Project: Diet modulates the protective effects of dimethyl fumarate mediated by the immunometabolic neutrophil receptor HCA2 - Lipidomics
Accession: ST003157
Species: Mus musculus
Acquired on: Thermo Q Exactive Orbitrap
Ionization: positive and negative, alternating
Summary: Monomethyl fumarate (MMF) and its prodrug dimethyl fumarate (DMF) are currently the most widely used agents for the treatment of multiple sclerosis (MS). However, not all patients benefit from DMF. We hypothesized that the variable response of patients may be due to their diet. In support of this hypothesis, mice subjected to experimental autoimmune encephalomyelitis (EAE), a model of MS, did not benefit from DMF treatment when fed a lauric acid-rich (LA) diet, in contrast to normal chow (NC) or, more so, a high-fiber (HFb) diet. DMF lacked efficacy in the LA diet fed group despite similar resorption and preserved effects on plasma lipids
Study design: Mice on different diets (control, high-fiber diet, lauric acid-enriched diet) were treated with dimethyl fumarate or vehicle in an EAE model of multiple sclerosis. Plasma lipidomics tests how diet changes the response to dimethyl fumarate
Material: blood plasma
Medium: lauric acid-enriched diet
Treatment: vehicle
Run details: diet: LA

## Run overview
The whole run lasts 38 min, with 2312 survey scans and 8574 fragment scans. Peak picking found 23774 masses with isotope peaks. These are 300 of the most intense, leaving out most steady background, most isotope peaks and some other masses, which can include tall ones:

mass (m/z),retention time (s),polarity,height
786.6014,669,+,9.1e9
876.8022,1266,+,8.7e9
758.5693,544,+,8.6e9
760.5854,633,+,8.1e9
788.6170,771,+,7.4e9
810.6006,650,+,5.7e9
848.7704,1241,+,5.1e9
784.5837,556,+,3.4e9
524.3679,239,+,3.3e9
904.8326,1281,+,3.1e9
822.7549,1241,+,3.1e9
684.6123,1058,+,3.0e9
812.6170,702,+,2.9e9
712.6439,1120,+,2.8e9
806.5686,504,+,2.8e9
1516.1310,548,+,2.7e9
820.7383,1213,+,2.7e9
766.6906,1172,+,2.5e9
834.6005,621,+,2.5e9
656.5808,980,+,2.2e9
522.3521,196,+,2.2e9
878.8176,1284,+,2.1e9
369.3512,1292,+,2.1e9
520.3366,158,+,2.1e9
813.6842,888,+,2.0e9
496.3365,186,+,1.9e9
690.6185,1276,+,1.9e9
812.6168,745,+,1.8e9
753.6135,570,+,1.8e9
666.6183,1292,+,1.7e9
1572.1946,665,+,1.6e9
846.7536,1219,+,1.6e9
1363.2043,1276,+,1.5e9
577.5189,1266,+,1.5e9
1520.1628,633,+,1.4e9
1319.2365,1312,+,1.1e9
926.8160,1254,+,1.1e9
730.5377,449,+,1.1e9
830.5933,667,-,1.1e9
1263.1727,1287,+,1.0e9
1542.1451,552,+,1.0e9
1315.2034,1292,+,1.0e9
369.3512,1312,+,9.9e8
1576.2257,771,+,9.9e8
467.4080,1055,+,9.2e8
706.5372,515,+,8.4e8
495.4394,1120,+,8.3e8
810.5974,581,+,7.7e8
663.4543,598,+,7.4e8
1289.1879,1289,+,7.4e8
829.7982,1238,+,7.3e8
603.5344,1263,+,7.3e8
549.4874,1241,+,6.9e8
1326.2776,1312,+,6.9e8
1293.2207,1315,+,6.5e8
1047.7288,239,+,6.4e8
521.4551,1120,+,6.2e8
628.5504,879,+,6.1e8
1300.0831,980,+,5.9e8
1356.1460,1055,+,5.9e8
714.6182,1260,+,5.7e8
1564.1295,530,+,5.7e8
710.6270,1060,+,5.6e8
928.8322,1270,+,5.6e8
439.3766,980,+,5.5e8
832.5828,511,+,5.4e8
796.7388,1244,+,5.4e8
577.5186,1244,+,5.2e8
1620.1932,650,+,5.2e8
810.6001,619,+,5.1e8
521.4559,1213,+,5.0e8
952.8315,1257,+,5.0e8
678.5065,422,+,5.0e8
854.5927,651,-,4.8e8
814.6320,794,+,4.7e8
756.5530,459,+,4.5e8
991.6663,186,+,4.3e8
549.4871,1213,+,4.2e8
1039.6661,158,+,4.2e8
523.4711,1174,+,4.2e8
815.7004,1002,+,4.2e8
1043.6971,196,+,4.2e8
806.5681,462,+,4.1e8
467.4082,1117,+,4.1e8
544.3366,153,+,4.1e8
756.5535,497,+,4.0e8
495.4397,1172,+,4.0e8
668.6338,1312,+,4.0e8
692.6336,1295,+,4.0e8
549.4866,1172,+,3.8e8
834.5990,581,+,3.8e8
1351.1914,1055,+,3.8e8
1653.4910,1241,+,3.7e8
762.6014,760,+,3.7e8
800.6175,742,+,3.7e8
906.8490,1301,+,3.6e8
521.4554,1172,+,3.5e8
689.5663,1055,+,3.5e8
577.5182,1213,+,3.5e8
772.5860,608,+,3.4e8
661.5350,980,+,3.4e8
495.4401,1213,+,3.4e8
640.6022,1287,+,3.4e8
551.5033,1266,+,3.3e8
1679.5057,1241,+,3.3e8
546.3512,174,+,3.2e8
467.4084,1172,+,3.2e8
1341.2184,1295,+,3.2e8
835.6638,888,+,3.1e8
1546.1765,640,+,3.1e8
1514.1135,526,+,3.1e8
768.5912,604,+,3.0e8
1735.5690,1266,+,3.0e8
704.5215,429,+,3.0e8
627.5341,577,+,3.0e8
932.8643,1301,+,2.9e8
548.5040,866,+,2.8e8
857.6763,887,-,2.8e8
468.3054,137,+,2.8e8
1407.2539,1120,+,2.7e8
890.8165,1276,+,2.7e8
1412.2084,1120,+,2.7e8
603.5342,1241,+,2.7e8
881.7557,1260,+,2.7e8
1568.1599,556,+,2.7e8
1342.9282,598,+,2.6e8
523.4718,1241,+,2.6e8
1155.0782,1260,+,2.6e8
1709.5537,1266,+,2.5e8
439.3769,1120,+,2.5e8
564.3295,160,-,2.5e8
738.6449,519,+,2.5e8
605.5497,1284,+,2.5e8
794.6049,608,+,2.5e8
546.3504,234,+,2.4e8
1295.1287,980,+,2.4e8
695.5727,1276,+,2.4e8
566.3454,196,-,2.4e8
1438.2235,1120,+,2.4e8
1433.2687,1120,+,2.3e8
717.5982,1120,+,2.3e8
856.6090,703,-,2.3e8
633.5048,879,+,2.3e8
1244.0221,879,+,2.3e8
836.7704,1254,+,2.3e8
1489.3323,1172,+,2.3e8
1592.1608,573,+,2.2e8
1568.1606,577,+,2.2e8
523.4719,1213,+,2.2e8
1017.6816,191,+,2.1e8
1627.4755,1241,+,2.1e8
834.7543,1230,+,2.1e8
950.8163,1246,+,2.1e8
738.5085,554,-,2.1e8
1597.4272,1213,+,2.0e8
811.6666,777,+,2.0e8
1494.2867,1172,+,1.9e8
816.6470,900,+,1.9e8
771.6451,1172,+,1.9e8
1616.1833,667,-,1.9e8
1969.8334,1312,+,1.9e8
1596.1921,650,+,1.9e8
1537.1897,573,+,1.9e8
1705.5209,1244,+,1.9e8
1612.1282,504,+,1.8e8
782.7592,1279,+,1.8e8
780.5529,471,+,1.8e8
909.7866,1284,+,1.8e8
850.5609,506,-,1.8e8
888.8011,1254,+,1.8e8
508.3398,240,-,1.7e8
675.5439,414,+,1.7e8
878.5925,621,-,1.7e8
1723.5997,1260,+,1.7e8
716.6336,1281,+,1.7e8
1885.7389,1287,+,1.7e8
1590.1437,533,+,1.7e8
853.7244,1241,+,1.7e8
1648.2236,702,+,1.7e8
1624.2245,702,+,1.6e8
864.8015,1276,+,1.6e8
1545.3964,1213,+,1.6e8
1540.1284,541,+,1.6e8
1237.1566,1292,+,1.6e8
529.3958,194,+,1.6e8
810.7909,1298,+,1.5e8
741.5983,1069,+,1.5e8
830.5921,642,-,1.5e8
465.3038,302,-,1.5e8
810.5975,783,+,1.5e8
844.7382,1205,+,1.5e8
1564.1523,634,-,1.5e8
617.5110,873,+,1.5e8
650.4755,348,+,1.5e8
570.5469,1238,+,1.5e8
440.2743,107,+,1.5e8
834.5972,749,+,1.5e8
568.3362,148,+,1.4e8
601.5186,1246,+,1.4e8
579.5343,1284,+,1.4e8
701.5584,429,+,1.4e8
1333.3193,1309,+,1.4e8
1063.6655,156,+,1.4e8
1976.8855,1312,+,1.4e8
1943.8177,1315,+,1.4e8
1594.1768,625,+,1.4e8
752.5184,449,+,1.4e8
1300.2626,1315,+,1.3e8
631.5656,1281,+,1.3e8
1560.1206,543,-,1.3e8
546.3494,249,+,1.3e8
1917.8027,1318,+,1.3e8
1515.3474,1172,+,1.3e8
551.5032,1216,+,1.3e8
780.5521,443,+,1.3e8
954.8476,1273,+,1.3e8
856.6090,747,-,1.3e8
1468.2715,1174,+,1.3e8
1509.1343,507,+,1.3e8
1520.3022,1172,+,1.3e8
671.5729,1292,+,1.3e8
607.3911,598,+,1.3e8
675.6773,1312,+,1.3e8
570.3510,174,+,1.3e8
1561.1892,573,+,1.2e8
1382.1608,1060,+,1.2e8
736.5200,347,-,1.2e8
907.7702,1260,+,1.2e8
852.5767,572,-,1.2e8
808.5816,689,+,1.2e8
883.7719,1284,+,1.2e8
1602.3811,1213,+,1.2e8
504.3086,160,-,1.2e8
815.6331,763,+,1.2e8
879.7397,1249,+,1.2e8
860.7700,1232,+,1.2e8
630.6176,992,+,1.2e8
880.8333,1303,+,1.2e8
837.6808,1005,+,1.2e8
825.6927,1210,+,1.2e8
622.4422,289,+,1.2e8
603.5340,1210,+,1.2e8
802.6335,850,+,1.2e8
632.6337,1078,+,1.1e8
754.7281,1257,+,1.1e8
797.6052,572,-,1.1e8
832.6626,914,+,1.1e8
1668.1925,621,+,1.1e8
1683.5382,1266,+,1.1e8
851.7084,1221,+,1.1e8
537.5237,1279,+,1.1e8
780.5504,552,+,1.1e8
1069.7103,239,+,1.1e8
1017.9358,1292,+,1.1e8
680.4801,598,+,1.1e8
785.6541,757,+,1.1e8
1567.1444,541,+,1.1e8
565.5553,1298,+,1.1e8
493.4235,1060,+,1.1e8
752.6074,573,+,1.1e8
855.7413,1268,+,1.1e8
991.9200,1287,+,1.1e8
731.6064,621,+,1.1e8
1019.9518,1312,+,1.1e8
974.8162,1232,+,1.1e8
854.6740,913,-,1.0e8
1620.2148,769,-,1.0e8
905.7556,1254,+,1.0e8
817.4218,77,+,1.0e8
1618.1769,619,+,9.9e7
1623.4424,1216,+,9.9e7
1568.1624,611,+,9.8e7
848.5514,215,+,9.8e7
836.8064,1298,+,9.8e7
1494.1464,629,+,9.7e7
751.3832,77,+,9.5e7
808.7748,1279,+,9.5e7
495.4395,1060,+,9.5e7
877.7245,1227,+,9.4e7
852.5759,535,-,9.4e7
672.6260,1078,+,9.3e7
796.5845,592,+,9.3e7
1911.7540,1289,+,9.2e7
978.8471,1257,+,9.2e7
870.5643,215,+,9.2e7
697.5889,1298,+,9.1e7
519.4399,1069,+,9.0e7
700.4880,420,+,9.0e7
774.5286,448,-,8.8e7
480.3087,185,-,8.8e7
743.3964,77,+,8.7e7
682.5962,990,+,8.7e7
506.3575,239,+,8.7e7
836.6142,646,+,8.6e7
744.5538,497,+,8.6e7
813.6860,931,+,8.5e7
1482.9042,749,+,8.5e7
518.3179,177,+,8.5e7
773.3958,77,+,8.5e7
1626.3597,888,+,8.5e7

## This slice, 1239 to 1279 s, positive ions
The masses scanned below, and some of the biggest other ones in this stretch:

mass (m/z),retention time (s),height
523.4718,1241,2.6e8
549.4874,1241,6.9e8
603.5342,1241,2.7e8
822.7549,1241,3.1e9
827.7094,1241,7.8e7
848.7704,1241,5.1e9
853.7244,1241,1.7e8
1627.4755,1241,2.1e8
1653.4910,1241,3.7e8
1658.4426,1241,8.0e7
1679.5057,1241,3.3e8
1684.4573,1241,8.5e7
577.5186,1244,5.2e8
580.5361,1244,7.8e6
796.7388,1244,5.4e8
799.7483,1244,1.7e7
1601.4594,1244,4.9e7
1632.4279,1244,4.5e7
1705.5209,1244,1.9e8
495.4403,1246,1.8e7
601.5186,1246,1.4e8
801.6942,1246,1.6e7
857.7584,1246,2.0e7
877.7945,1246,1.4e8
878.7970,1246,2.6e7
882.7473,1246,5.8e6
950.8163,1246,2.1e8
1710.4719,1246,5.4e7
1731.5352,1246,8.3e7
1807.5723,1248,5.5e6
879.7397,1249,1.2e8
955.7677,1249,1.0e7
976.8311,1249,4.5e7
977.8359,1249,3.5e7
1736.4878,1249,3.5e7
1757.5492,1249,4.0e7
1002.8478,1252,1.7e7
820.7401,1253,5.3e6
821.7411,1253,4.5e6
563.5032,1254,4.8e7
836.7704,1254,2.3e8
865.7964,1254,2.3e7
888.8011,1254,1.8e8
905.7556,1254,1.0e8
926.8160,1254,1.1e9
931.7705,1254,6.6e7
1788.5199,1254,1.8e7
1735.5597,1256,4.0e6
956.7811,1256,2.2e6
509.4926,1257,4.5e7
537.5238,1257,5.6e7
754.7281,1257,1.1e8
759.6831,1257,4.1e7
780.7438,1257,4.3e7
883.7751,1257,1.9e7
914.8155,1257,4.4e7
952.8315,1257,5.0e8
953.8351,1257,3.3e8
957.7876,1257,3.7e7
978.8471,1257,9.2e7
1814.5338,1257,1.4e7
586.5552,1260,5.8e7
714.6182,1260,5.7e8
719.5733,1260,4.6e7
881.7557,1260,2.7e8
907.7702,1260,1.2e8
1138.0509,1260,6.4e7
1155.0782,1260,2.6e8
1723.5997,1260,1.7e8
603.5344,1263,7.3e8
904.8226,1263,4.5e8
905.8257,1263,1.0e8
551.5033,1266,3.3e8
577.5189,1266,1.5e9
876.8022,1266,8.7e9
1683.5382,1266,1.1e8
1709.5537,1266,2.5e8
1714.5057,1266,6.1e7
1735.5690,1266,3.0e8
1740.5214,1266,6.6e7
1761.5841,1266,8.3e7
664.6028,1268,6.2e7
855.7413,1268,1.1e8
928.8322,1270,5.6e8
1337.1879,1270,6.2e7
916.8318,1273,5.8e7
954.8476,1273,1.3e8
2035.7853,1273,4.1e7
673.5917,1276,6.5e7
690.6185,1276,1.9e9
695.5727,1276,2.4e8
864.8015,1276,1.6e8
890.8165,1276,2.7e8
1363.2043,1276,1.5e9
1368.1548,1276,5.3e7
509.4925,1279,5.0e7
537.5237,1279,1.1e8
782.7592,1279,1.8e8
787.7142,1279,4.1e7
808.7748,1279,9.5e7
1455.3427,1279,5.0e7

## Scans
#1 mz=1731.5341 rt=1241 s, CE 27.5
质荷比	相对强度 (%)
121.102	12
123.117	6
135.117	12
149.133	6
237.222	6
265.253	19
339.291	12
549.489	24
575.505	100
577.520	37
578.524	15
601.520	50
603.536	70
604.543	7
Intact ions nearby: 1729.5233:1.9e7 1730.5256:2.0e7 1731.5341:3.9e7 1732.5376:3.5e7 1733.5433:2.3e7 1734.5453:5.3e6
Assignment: Best ion formula, uncertain: C110H204NO12+. This ion alone may not settle the call. Some main peaks are unassigned, so the spectrum may be mixed.

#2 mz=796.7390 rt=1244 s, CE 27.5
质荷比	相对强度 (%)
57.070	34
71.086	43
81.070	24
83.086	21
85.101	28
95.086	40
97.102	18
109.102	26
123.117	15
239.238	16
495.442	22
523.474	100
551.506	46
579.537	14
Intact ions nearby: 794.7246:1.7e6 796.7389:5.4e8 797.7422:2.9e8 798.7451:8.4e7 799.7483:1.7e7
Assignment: Lipid: TG 46:0 (C49H94O6, [M+NH4]+).
Peaks: 579.537 C37H71O4+; 551.506 C35H67O4+; 523.474 C33H63O4+; 495.442 C31H59O4+; 239.238 C16H31O+; 123.117 C9H15+; 109.102 C8H13+; 97.102 C7H13+; 95.086 C7H11+; 85.101 C6H13+; 83.086 C6H11+; 81.070 C6H9+; 71.086 C5H11+; 57.070 C4H9+

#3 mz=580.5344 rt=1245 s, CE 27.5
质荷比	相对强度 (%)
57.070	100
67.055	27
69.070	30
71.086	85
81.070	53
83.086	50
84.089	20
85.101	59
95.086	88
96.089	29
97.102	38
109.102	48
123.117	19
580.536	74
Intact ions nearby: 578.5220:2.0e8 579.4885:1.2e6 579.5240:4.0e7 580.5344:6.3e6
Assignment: Low-mass fragments fit 123.117 C9H15+, 109.102 C8H13+, 97.102 C7H13+, 95.086 C7H11+, 85.101 C6H13+, 83.086 C6H11+, 81.070 C6H9+, 71.086 C5H11+, 69.070 C5H9+, 67.055 C5H7+, 57.070 C4H9+. Ranked ion formulas (unconfirmed): C36H70NO4+ 0.17. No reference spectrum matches.

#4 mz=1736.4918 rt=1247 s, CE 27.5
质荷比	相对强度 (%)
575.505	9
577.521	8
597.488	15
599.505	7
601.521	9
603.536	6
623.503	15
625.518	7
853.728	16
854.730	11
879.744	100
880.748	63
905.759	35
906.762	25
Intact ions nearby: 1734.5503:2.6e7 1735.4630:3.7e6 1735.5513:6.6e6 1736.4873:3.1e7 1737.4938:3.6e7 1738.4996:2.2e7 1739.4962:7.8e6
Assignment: Composition C110H200NaO12+; not identified further. This ion alone may not settle the call. Some main peaks are unassigned, so the spectrum may be mixed.

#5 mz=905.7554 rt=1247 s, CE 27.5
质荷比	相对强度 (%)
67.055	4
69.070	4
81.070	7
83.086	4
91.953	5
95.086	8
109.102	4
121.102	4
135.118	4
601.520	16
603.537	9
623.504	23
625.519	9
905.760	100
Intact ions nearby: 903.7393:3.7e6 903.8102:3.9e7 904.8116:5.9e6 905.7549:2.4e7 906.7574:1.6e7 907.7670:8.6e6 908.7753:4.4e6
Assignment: Likely formula C59H100O6 ([M+H]+, ion C59H101O6+).
Peaks: 905.760 C59H101O6+ (precursor); 625.519 C41H69O4+; 623.504 C41H67O4+; 603.537 C39H71O4+; 601.520 C39H69O4+; 135.118 C10H15+; 121.102 C9H13+; 109.102 C8H13+; 95.086 C7H11+; 83.086 C6H11+; 81.070 C6H9+; 69.070 C5H9+; 67.055 C5H7+

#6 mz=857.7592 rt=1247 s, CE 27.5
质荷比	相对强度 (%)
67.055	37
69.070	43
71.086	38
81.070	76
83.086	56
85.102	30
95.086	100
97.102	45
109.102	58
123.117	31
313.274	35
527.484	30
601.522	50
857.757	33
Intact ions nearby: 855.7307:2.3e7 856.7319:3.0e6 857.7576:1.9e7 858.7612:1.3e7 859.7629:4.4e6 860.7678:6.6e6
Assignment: Likely formula C55H100O6 ([M+H]+, ion C55H101O6+).
Peaks: 857.757 C55H101O6+ (precursor); 601.522 C39H69O4+; 527.484 C36H63O2+; 313.274 C19H37O3+; 123.117 C9H15+; 109.102 C8H13+; 97.102 C7H13+; 95.086 C7H11+; 85.102 C6H13+; 83.086 C6H11+; 81.070 C6H9+; 71.086 C5H11+; 69.070 C5H9+; 67.055 C5H7+

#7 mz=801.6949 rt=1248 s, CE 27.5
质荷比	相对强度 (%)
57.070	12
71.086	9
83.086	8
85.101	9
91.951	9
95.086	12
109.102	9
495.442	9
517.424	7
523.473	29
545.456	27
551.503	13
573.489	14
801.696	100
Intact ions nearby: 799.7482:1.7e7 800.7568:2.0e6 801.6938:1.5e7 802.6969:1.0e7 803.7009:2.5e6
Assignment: Comes out with scan 2, and the two masses fit one molecule, C49H94O6, as [M+NH4]+ there and [M+Na]+ here. So this ion is probably C49H94NaO6+.
Peaks: 801.696 C49H94NaO6+ (precursor); 573.489 C35H66NaO4+; 545.456 C33H62NaO4+; 517.424 C31H58NaO4+; 109.102 C8H13+; 95.086 C7H11+; 85.101 C6H13+; 83.086 C6H11+; 71.086 C5H11+; 57.070 C4H9+

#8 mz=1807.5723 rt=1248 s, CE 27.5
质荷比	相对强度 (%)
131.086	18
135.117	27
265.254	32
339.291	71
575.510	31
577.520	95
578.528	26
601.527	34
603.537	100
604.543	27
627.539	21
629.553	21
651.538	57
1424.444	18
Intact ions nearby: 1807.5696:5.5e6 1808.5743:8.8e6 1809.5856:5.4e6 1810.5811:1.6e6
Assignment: Composition C116H208NO12+; not identified further. This ion alone may not settle the call. Some main peaks are unassigned, so the spectrum may be mixed.

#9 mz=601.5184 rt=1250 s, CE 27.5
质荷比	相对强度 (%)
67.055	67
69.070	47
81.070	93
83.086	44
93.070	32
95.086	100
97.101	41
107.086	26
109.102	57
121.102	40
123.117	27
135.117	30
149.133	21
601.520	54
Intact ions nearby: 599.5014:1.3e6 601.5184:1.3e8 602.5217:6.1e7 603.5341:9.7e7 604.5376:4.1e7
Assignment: Likely formula C39H70O5 ([M+H-H2O]+, ion C39H69O4+). Class: Glycerolipids.
Peaks: 601.520 C39H69O4+ (precursor); 149.133 C11H17+; 135.117 C10H15+; 123.117 C9H15+; 121.102 C9H13+; 109.102 C8H13+; 107.086 C8H11+; 97.101 C7H13+; 95.086 C7H11+; 93.070 C7H9+; 83.086 C6H11+; 81.070 C6H9+; 69.070 C5H9+; 67.055 C5H7+

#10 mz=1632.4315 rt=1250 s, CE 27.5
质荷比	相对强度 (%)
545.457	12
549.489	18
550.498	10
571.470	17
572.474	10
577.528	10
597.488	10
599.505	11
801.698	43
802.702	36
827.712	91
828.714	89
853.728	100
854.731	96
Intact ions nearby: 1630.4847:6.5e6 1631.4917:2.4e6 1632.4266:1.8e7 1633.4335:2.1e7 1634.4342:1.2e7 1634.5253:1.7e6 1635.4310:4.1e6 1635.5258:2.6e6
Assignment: Composition C102H192NaO12+; not identified further. This ion alone may not settle the call. Some main peaks are unassigned, so the spectrum may be mixed.

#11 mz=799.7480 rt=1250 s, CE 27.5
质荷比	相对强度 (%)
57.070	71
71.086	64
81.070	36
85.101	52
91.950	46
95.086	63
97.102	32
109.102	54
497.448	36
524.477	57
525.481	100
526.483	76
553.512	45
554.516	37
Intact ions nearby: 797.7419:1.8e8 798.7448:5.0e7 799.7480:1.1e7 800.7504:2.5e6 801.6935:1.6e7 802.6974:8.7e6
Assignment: Best ion formula, uncertain: C48H99N2O6+. This ion alone may not settle the call.
Peaks: 554.516 C34H68NO4+; 526.483 C32H64NO4+; 109.102 C8H13+; 97.102 C7H13+; 95.086 C7H11+; 85.101 C6H13+; 81.070 C6H9+; 71.086 C5H11+; 57.070 C4H9+

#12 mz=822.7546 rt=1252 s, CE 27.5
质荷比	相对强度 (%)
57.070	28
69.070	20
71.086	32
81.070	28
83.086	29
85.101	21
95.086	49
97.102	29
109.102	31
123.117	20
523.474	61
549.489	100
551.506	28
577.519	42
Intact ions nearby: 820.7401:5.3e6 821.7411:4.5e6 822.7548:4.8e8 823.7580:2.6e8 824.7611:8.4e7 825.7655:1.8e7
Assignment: Lipid: TG 48:1 (C51H96O6, [M+NH4]+).
Peaks: 577.519 C37H69O4+; 551.506 C35H67O4+; 549.489 C35H65O4+; 523.474 C33H63O4+; 123.117 C9H15+; 109.102 C8H13+; 97.102 C7H13+; 95.086 C7H11+; 85.101 C6H13+; 83.086 C6H11+; 81.070 C6H9+; 71.086 C5H11+; 69.070 C5H9+; 57.070 C4H9+

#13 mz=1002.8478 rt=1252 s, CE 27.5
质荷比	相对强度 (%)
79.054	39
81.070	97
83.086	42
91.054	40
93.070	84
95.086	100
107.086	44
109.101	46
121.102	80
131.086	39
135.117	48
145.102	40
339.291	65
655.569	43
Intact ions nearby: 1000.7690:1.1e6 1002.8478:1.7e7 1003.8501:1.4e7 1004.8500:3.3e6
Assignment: Composition C65H112NO6+; not identified further. Class: Glycerolipids.
Peaks: 655.569 C43H75O4+; 339.291 C21H39O3+; 145.102 C11H13+; 135.117 C10H15+; 131.086 C10H11+; 121.102 C9H13+; 109.101 C8H13+; 107.086 C8H11+; 95.086 C7H11+; 93.070 C7H9+; 91.054 C7H7+; 83.086 C6H11+; 81.070 C6H9+; 79.054 C6H7+

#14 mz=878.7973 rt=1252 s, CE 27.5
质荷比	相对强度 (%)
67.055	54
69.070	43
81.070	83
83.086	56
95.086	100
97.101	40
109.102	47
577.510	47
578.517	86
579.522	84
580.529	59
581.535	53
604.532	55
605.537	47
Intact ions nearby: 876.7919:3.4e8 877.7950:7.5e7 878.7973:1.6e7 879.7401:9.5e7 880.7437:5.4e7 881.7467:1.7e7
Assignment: Low-mass fragments fit 109.102 C8H13+, 97.101 C7H13+, 95.086 C7H11+, 83.086 C6H11+, 81.070 C6H9+, 69.070 C5H9+, 67.055 C5H7+. Formula: undetermined. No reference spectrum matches.

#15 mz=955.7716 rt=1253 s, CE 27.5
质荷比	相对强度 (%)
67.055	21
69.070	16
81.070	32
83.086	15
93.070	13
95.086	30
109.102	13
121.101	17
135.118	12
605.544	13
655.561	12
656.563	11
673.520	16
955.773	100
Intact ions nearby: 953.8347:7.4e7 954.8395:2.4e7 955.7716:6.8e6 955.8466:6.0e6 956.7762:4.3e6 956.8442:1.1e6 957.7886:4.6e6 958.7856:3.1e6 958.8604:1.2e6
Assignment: Best ion formula, uncertain: C61H104NaO6+.
Peaks: 955.773 C61H104NaO6+ (precursor); 655.561 C41H76NaO4+; 135.118 C10H15+; 121.101 C9H13+; 109.102 C8H13+; 95.086 C7H11+; 93.070 C7H9+; 83.086 C6H11+; 81.070 C6H9+; 69.070 C5H9+; 67.055 C5H7+

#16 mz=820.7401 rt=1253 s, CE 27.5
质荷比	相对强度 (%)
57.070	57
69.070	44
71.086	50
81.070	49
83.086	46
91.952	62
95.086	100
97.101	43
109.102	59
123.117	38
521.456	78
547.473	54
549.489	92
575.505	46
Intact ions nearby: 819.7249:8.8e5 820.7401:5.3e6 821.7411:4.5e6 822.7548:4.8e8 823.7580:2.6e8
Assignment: Composition C51H98NO6+; not identified further. Class: Glycerolipids.
Peaks: 575.505 C37H67O4+; 549.489 C35H65O4+; 547.473 C35H63O4+; 521.456 C33H61O4+; 123.117 C9H15+; 109.102 C8H13+; 97.101 C7H13+; 95.086 C7H11+; 83.086 C6H11+; 81.070 C6H9+; 71.086 C5H11+; 69.070 C5H9+; 57.070 C4H9+

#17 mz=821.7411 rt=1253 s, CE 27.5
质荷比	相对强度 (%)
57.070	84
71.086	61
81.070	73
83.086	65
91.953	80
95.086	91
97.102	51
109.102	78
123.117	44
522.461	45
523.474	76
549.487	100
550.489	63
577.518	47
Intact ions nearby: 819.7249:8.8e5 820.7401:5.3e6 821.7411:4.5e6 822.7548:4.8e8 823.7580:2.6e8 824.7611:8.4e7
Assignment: Best ion formula, uncertain: C51H98NO6+. What was isolated is the M+1 isotope of that ion.

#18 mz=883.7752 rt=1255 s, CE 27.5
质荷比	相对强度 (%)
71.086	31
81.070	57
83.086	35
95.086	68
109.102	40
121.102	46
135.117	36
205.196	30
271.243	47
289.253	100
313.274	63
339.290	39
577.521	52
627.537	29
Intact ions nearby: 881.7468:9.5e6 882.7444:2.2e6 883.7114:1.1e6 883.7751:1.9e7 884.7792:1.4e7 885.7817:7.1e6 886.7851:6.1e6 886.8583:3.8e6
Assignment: Likely formula C57H102O6 ([M+H]+, ion C57H103O6+). Class: Glycerolipids.
Peaks: 627.537 C41H71O4+; 577.521 C37H69O4+; 339.290 C21H39O3+; 313.274 C19H37O3+; 289.253 C20H33O+; 271.243 C20H31+; 205.196 C15H25+; 135.117 C10H15+; 121.102 C9H13+; 109.102 C8H13+; 95.086 C7H11+; 83.086 C6H11+; 81.070 C6H9+; 71.086 C5H11+

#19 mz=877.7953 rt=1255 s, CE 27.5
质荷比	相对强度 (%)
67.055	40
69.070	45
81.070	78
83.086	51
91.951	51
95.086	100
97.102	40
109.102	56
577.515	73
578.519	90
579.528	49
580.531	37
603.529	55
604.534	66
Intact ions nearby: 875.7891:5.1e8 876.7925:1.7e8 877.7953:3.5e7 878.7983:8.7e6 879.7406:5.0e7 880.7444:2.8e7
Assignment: Best ion formula, uncertain: C54H105N2O6+. This ion alone may not settle the call.
Peaks: 604.534 C38H70NO4+; 603.529 C34H71N2O6+; 580.531 C36H70NO4+; 578.519 C36H68NO4+; 577.515 C32H69N2O6+; 109.102 C8H13+; 97.102 C7H13+; 95.086 C7H11+; 83.086 C6H11+; 81.070 C6H9+; 69.070 C5H9+; 67.055 C5H7+

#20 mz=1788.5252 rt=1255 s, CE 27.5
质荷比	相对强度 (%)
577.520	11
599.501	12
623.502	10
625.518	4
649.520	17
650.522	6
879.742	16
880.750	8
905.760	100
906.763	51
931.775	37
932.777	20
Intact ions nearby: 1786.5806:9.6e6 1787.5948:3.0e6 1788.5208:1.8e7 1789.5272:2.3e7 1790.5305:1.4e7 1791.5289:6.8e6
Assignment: Comes out with scan 18, and together they fit one molecule, C57H102O6, as [M+H]+ there and [2M+Na]+ here. So this ion is probably C114H204NaO12+.

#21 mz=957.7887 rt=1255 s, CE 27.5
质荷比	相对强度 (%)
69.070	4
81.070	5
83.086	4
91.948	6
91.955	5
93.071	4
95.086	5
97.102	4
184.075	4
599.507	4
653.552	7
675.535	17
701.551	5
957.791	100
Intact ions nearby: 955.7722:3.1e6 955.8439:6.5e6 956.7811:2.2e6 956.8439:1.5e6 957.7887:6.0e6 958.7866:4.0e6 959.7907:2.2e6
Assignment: Best ion formula, uncertain: C61H106NaO6+.
Peaks: 957.791 C61H106NaO6+ (precursor); 701.551 C45H74NaO4+; 97.102 C7H13+; 95.086 C7H11+; 93.071 C7H9+; 83.086 C6H11+; 81.070 C6H9+; 69.070 C5H9+

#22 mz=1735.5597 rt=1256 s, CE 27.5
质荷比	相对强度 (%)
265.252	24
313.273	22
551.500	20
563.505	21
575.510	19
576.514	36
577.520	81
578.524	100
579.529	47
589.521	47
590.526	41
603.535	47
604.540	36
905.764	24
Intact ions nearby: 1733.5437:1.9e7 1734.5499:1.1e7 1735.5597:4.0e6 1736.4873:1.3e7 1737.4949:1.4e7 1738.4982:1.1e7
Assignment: Composition C110H208NO12+; not identified further. This ion alone may not settle the call. Some main peaks are unassigned, so the spectrum may be mixed.

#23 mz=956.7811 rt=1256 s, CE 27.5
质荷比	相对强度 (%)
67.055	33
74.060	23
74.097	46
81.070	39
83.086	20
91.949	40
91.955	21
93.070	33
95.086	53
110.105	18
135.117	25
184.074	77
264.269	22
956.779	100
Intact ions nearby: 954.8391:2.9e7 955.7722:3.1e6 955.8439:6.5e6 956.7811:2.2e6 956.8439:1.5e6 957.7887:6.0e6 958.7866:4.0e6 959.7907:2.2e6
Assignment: Low-mass fragments fit 135.117 C10H15+, 95.086 C7H11+, 93.070 C7H9+, 83.086 C6H11+, 81.070 C6H9+, 74.097 C4H12N+, 74.060 C3H8NO+, 67.055 C5H7+. Formula: undetermined. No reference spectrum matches.

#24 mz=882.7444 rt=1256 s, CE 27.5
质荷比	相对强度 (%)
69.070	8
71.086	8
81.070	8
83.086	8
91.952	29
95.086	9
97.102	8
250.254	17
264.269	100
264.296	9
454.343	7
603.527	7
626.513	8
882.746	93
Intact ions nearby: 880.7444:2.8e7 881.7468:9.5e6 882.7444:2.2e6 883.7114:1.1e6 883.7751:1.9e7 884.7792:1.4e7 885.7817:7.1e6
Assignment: Low-mass fragments fit 97.102 C7H13+, 95.086 C7H11+, 83.086 C6H11+, 81.070 C6H9+, 71.086 C5H11+, 69.070 C5H9+. Formula: undetermined. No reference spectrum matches.

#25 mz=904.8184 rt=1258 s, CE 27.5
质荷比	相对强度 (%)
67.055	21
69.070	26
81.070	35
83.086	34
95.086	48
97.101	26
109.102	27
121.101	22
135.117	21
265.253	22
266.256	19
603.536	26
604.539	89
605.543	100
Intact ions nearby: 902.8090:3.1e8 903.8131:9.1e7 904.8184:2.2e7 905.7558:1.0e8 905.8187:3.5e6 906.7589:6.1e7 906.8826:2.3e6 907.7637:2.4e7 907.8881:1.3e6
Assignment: Best ion formula, uncertain: C57H108NO6+. What was isolated is the M+2 isotope of that ion.

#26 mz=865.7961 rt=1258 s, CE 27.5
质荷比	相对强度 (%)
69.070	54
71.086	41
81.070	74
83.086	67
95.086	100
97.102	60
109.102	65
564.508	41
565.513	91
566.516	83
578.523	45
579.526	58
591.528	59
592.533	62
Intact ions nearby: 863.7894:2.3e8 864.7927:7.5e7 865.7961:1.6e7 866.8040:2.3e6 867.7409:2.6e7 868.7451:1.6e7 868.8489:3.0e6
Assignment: Composition C53H105N2O6+; not identified further. This ion alone may not settle the call.
Peaks: 592.533 C37H70NO4+; 591.528 C33H71N2O6+; 566.516 C35H68NO4+; 109.102 C8H13+; 97.102 C7H13+; 95.086 C7H11+; 83.086 C6H11+; 81.070 C6H9+; 71.086 C5H11+; 69.070 C5H9+

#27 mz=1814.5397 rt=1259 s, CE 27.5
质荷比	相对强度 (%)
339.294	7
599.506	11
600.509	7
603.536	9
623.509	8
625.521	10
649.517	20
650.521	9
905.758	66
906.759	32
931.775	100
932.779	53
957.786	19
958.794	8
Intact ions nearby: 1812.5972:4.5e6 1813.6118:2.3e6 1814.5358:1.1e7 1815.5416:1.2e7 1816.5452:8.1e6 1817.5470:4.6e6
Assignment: Best ion formula, uncertain: C118H205O12+. This ion alone may not settle the call. Some main peaks are unassigned, so the spectrum may be mixed.

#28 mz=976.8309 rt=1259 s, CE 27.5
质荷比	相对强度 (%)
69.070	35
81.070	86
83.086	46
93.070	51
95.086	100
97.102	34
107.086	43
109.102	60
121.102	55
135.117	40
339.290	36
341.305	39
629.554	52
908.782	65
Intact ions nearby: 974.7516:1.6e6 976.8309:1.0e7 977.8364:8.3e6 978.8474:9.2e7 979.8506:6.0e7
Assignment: Composition C63H110NO6+; not identified further. Class: Glycerolipids.
Peaks: 908.782 C62H102NO3+; 629.554 C41H73O4+; 341.305 C21H41O3+; 339.290 C21H39O3+; 135.117 C10H15+; 121.102 C9H13+; 109.102 C8H13+; 107.086 C8H11+; 97.102 C7H13+; 95.086 C7H11+; 93.070 C7H9+; 83.086 C6H11+; 81.070 C6H9+; 69.070 C5H9+

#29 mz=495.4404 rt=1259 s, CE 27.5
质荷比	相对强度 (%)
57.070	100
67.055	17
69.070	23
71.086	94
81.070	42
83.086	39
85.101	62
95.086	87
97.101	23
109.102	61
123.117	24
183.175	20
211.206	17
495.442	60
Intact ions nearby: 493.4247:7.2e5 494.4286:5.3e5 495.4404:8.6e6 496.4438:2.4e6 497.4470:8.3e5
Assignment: Best ion formula, uncertain: C31H59O4+.
Peaks: 495.442 C31H59O4+ (precursor); 211.206 C14H27O+; 183.175 C12H23O+; 123.117 C9H15+; 109.102 C8H13+; 97.101 C7H13+; 95.086 C7H11+; 85.101 C6H13+; 83.086 C6H11+; 81.070 C6H9+; 71.086 C5H11+; 69.070 C5H9+; 67.055 C5H7+; 57.070 C4H9+

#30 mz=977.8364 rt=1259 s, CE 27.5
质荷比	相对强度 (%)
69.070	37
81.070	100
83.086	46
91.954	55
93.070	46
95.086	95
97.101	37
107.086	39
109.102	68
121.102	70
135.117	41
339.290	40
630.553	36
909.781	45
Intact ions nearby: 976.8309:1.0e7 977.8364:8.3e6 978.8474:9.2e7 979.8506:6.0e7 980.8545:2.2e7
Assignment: Best ion formula, uncertain: C63H110NO6+. What was isolated is the M+1 isotope of that ion.

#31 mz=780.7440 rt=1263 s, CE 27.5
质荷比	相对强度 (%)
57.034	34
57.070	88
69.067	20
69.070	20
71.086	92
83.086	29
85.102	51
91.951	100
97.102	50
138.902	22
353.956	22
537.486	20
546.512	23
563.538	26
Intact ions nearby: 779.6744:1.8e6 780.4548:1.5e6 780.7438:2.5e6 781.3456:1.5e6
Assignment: Best ion formula, uncertain: C49H98NO5+. Class: Glycerolipids.
Peaks: 563.538 C37H71O3+; 546.512 C32H68NO5+; 537.486 C34H65O4+; 97.102 C7H13+; 85.102 C6H13+; 83.086 C6H11+; 71.086 C5H11+; 69.070 C5H9+; 57.070 C4H9+; 57.034 C3H5O+

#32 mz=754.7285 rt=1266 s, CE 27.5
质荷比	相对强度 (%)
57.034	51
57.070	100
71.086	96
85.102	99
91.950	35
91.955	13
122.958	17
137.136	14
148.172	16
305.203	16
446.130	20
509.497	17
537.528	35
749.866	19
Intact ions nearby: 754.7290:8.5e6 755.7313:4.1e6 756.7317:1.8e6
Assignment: Likely formula C47H92O5 ([M+NH4]+, ion C47H96NO5+). Class: Glycerolipids.
Peaks: 537.528 C35H69O3+; 509.497 C33H65O3+; 85.102 C6H13+; 71.086 C5H11+; 57.070 C4H9+; 57.034 C3H5O+

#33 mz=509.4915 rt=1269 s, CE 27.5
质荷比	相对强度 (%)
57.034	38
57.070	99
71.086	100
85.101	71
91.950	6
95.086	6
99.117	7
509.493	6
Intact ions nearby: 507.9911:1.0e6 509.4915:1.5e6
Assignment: Best ion formula, uncertain: C33H65O3+.
Peaks: 509.493 C33H65O3+ (precursor); 99.117 C7H15+; 95.086 C7H11+; 85.101 C6H13+; 71.086 C5H11+; 57.070 C4H9+; 57.034 C3H5O+

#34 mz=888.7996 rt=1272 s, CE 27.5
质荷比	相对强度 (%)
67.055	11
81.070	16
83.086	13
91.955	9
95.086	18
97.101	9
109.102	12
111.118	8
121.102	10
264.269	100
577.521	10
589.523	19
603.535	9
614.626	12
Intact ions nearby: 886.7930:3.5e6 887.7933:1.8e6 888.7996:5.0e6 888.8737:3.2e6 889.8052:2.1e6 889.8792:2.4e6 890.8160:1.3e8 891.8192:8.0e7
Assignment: Composition C56H106NO6+; not identified further. Class: Glycerolipids.
Peaks: 614.626 C42H80NO+; 603.535 C39H71O4+; 589.523 C38H69O4+; 577.521 C37H69O4+; 264.269 C18H34N+; 121.102 C9H13+; 111.118 C8H15+; 109.102 C8H13+; 97.101 C7H13+; 95.086 C7H11+; 83.086 C6H11+; 81.070 C6H9+; 67.055 C5H7+

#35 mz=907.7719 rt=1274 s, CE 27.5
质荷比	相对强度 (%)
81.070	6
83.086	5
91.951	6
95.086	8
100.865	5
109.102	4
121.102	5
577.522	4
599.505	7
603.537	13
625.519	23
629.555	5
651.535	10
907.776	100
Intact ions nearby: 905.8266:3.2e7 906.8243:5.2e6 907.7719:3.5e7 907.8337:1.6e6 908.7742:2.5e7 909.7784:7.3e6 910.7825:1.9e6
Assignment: Best ion formula, uncertain: C57H104NaO6+.
Peaks: 907.776 C57H104NaO6+ (precursor); 651.535 C41H72NaO4+; 121.102 C9H13+; 109.102 C8H13+; 95.086 C7H11+; 83.086 C6H11+; 81.070 C6H9+

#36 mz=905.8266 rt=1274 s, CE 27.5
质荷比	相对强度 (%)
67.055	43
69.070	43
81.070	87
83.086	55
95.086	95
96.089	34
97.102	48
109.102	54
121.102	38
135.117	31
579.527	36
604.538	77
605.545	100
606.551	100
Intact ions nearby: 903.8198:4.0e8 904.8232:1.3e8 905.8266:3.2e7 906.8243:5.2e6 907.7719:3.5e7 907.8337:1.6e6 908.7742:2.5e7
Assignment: Best ion formula, uncertain: C56H109N2O6+. This ion alone may not settle the call.
Peaks: 606.551 C38H72NO4+; 605.545 C34H73N2O6+; 135.117 C10H15+; 121.102 C9H13+; 109.102 C8H13+; 97.102 C7H13+; 95.086 C7H11+; 83.086 C6H11+; 81.070 C6H9+; 69.070 C5H9+; 67.055 C5H7+

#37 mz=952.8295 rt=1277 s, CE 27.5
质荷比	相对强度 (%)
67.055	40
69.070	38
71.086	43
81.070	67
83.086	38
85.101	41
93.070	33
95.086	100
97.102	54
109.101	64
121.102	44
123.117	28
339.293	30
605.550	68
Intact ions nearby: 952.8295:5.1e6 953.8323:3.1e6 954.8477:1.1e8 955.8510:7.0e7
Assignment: Composition C61H110NO6+; not identified further. Class: Glycerolipids.
Peaks: 605.550 C39H73O4+; 123.117 C9H15+; 121.102 C9H13+; 109.101 C8H13+; 97.102 C7H13+; 95.086 C7H11+; 93.070 C7H9+; 85.101 C6H13+; 83.086 C6H11+; 81.070 C6H9+; 71.086 C5H11+; 69.070 C5H9+; 67.055 C5H7+

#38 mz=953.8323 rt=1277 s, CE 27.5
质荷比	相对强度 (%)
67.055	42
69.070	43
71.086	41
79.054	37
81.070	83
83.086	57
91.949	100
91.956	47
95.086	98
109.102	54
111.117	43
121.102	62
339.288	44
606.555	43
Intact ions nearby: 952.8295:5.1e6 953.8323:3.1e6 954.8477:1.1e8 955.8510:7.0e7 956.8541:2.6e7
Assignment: Composition C61H110NO6+; not identified further. Class: Glycerolipids. What was isolated is the M+1 isotope of that ion.

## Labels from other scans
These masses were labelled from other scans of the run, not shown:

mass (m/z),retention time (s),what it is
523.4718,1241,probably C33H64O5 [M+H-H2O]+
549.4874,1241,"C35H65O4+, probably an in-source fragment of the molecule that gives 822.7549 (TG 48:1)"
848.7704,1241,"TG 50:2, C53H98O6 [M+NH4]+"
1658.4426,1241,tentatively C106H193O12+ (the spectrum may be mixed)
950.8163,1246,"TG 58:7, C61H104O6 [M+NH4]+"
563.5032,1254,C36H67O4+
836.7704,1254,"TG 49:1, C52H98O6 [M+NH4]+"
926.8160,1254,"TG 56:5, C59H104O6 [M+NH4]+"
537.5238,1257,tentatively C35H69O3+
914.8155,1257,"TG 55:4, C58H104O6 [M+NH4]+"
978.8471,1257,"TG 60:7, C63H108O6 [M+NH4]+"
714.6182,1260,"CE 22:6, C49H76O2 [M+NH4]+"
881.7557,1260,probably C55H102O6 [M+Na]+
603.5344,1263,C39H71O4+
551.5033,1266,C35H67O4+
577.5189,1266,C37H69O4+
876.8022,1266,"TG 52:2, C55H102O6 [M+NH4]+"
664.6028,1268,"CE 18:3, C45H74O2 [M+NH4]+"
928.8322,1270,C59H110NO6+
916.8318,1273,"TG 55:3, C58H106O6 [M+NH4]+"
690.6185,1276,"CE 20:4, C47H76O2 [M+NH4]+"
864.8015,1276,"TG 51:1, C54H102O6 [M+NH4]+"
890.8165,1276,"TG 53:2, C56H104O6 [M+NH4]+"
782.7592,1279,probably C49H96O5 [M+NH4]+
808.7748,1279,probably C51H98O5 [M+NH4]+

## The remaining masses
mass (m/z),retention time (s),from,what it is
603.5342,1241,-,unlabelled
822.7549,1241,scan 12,"TG 48:1, C51H96O6 [M+NH4]+"
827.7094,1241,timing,probably [M+Na]+ of the molecule that gives 822.7549 (TG 48:1)
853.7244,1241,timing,probably [M+Na]+ of the molecule that gives 848.7704 (TG 50:2)
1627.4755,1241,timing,probably [2M+NH4]+ of the molecule that gives 822.7549 (TG 48:1)
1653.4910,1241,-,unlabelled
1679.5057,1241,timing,probably [2M+NH4]+ of the molecule that gives 848.7704 (TG 50:2)
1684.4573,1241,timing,probably [2M+Na]+ of the molecule that gives 848.7704 (TG 50:2)
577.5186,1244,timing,probably an in-source fragment of the molecule that gives 822.7549 (TG 48:1)
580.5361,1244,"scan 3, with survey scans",probably an isotope peak of 577.5186
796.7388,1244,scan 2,"TG 46:0, C49H94O6 [M+NH4]+"
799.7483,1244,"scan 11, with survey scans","probably an isotope peak of 796.7388, and not the ion that its scan alone suggests"
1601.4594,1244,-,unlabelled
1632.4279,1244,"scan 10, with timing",probably [2M+Na]+ of the molecule that gives 822.7549 (TG 48:1)
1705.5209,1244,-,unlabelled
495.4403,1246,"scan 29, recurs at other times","tentatively C31H59O4+ (perhaps background, or a peak's tail)"
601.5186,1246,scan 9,probably C39H70O5 [M+H-H2O]+
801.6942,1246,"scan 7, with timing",probably [M+Na]+ of the molecule that gives 796.7388 (TG 46:0)
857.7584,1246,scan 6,probably C55H100O6 [M+H]+
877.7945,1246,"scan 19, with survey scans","probably an isotope peak of 874.7853, and not the ion that its scan alone suggests"
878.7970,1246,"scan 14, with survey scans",probably an isotope peak of 874.7853
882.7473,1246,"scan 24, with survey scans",probably an isotope peak of 879.7397
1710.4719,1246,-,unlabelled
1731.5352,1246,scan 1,tentatively C110H204NO12+ (the spectrum may be mixed)
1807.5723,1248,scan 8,probably C116H208NO12+ (the spectrum may be mixed)
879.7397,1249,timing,probably [M+Na]+ of the molecule that gives 857.7584 (C55H100O6)
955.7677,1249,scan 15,tentatively C61H104NaO6+
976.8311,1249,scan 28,C63H110NO6+
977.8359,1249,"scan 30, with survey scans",probably an isotope peak of 976.8311
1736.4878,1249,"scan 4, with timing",probably [2M+Na]+ of the molecule that gives 857.7584 (C55H100O6)
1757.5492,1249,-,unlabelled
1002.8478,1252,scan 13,C65H112NO6+
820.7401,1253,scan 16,C51H98NO6+
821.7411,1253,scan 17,perhaps an isotope peak of C51H98NO6+
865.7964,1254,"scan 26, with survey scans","probably an isotope peak of 862.7861, and not the ion that its scan alone suggests"
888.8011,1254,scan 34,C56H106NO6+
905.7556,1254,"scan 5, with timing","probably C59H100O6 [M+H]+, though it may just be [M+Na]+ of the molecule that gives 883.7751 (C57H102O6)"
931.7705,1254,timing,probably [M+Na]+ of the molecule that gives 926.8160 (TG 56:5)
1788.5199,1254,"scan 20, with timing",probably [2M+Na]+ of the molecule that gives 883.7751 (C57H102O6)
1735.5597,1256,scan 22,probably C110H208NO12+ (the spectrum may be mixed)
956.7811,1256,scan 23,unlabelled
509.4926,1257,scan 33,tentatively C33H65O3+
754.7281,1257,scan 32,probably C47H92O5 [M+NH4]+
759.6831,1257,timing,probably [M+Na]+ of the molecule that gives 754.7281 (C47H92O5)
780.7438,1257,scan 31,tentatively C49H98NO5+
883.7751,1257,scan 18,probably C57H102O6 [M+H]+
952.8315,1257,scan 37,C61H110NO6+
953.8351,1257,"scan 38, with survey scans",probably an isotope peak of 952.8315
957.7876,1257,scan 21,tentatively C61H106NaO6+
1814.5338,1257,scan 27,tentatively C118H205O12+ (the spectrum may be mixed)
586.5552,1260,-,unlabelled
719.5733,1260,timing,probably [M+Na]+ of the molecule that gives 714.6182 (CE 22:6)
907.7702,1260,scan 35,tentatively C57H104NaO6+
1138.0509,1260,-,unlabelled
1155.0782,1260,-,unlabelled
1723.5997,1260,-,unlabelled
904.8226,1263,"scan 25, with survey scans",probably an isotope peak of 902.8162
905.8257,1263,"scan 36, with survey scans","probably an isotope peak of 902.8162, and not the ion that its scan alone suggests"
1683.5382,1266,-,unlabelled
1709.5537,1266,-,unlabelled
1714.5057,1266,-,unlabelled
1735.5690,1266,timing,probably [2M+NH4]+ of the molecule that gives 876.8022 (TG 52:2)
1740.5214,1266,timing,probably [2M+Na]+ of the molecule that gives 876.8022 (TG 52:2)
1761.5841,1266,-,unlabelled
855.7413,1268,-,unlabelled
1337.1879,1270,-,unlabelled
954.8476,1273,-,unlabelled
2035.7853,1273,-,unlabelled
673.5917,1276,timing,probably [M+H]+ of the molecule that gives 690.6185 (CE 20:4)
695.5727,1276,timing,probably [M+Na]+ of the molecule that gives 690.6185 (CE 20:4)
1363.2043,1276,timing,probably [2M+NH4]+ of the molecule that gives 690.6185 (CE 20:4)
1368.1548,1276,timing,probably [2M+Na]+ of the molecule that gives 690.6185 (CE 20:4)
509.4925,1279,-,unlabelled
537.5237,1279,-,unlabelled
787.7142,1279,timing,probably [M+Na]+ of the molecule that gives 782.7592 (C49H96O5)
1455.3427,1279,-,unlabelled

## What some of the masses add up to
- At 1241 s, 6 masses probably come from one molecule, TG 48:1 (C51H96O6): 822.7549 [M+NH4]+, 827.7094 [M+Na]+, 1632.4279 [2M+Na]+, 1627.4755 [2M+NH4]+, 549.4874 fragment and 577.5186 fragment.
- At 1241 s, 4 masses probably come from one molecule, TG 50:2 (C53H98O6): 848.7704 [M+NH4]+, 853.7244 [M+Na]+, 1684.4573 [2M+Na]+ and 1679.5057 [2M+NH4]+.
- At 1244 s, 2 masses probably come from one molecule, TG 46:0 (C49H94O6): 796.7388 [M+NH4]+ and 801.6942 [M+Na]+.
- At 1246 s, 3 masses probably come from one molecule, C55H100O6: 857.7584 [M+H]+, 879.7397 [M+Na]+ and 1736.4878 [2M+Na]+.
- At 1254 s, 2 masses probably come from one molecule, TG 56:5 (C59H104O6): 926.8160 [M+NH4]+ and 931.7705 [M+Na]+.
- At 1257 s, 2 masses probably come from one molecule, C47H92O5: 754.7281 [M+NH4]+ and 759.6831 [M+Na]+.
- At 1257 s, 2 masses probably come from one molecule, C57H102O6: 883.7751 [M+H]+ and 1788.5199 [2M+Na]+.
- At 1260 s, 2 masses probably come from one molecule, CE 22:6 (C49H76O2): 714.6182 [M+NH4]+ and 719.5733 [M+Na]+.
- At 1266 s, 3 masses probably come from one molecule, TG 52:2 (C55H102O6): 876.8022 [M+NH4]+, 1740.5214 [2M+Na]+ and 1735.5690 [2M+NH4]+.
- At 1276 s, 5 masses probably come from one molecule, CE 20:4 (C47H76O2): 690.6185 [M+NH4]+, 673.5917 [M+H]+, 695.5727 [M+Na]+, 1368.1548 [2M+Na]+ and 1363.2043 [2M+NH4]+.
- At 1279 s, 2 masses probably come from one molecule, C49H96O5: 782.7592 [M+NH4]+ and 787.7142 [M+Na]+.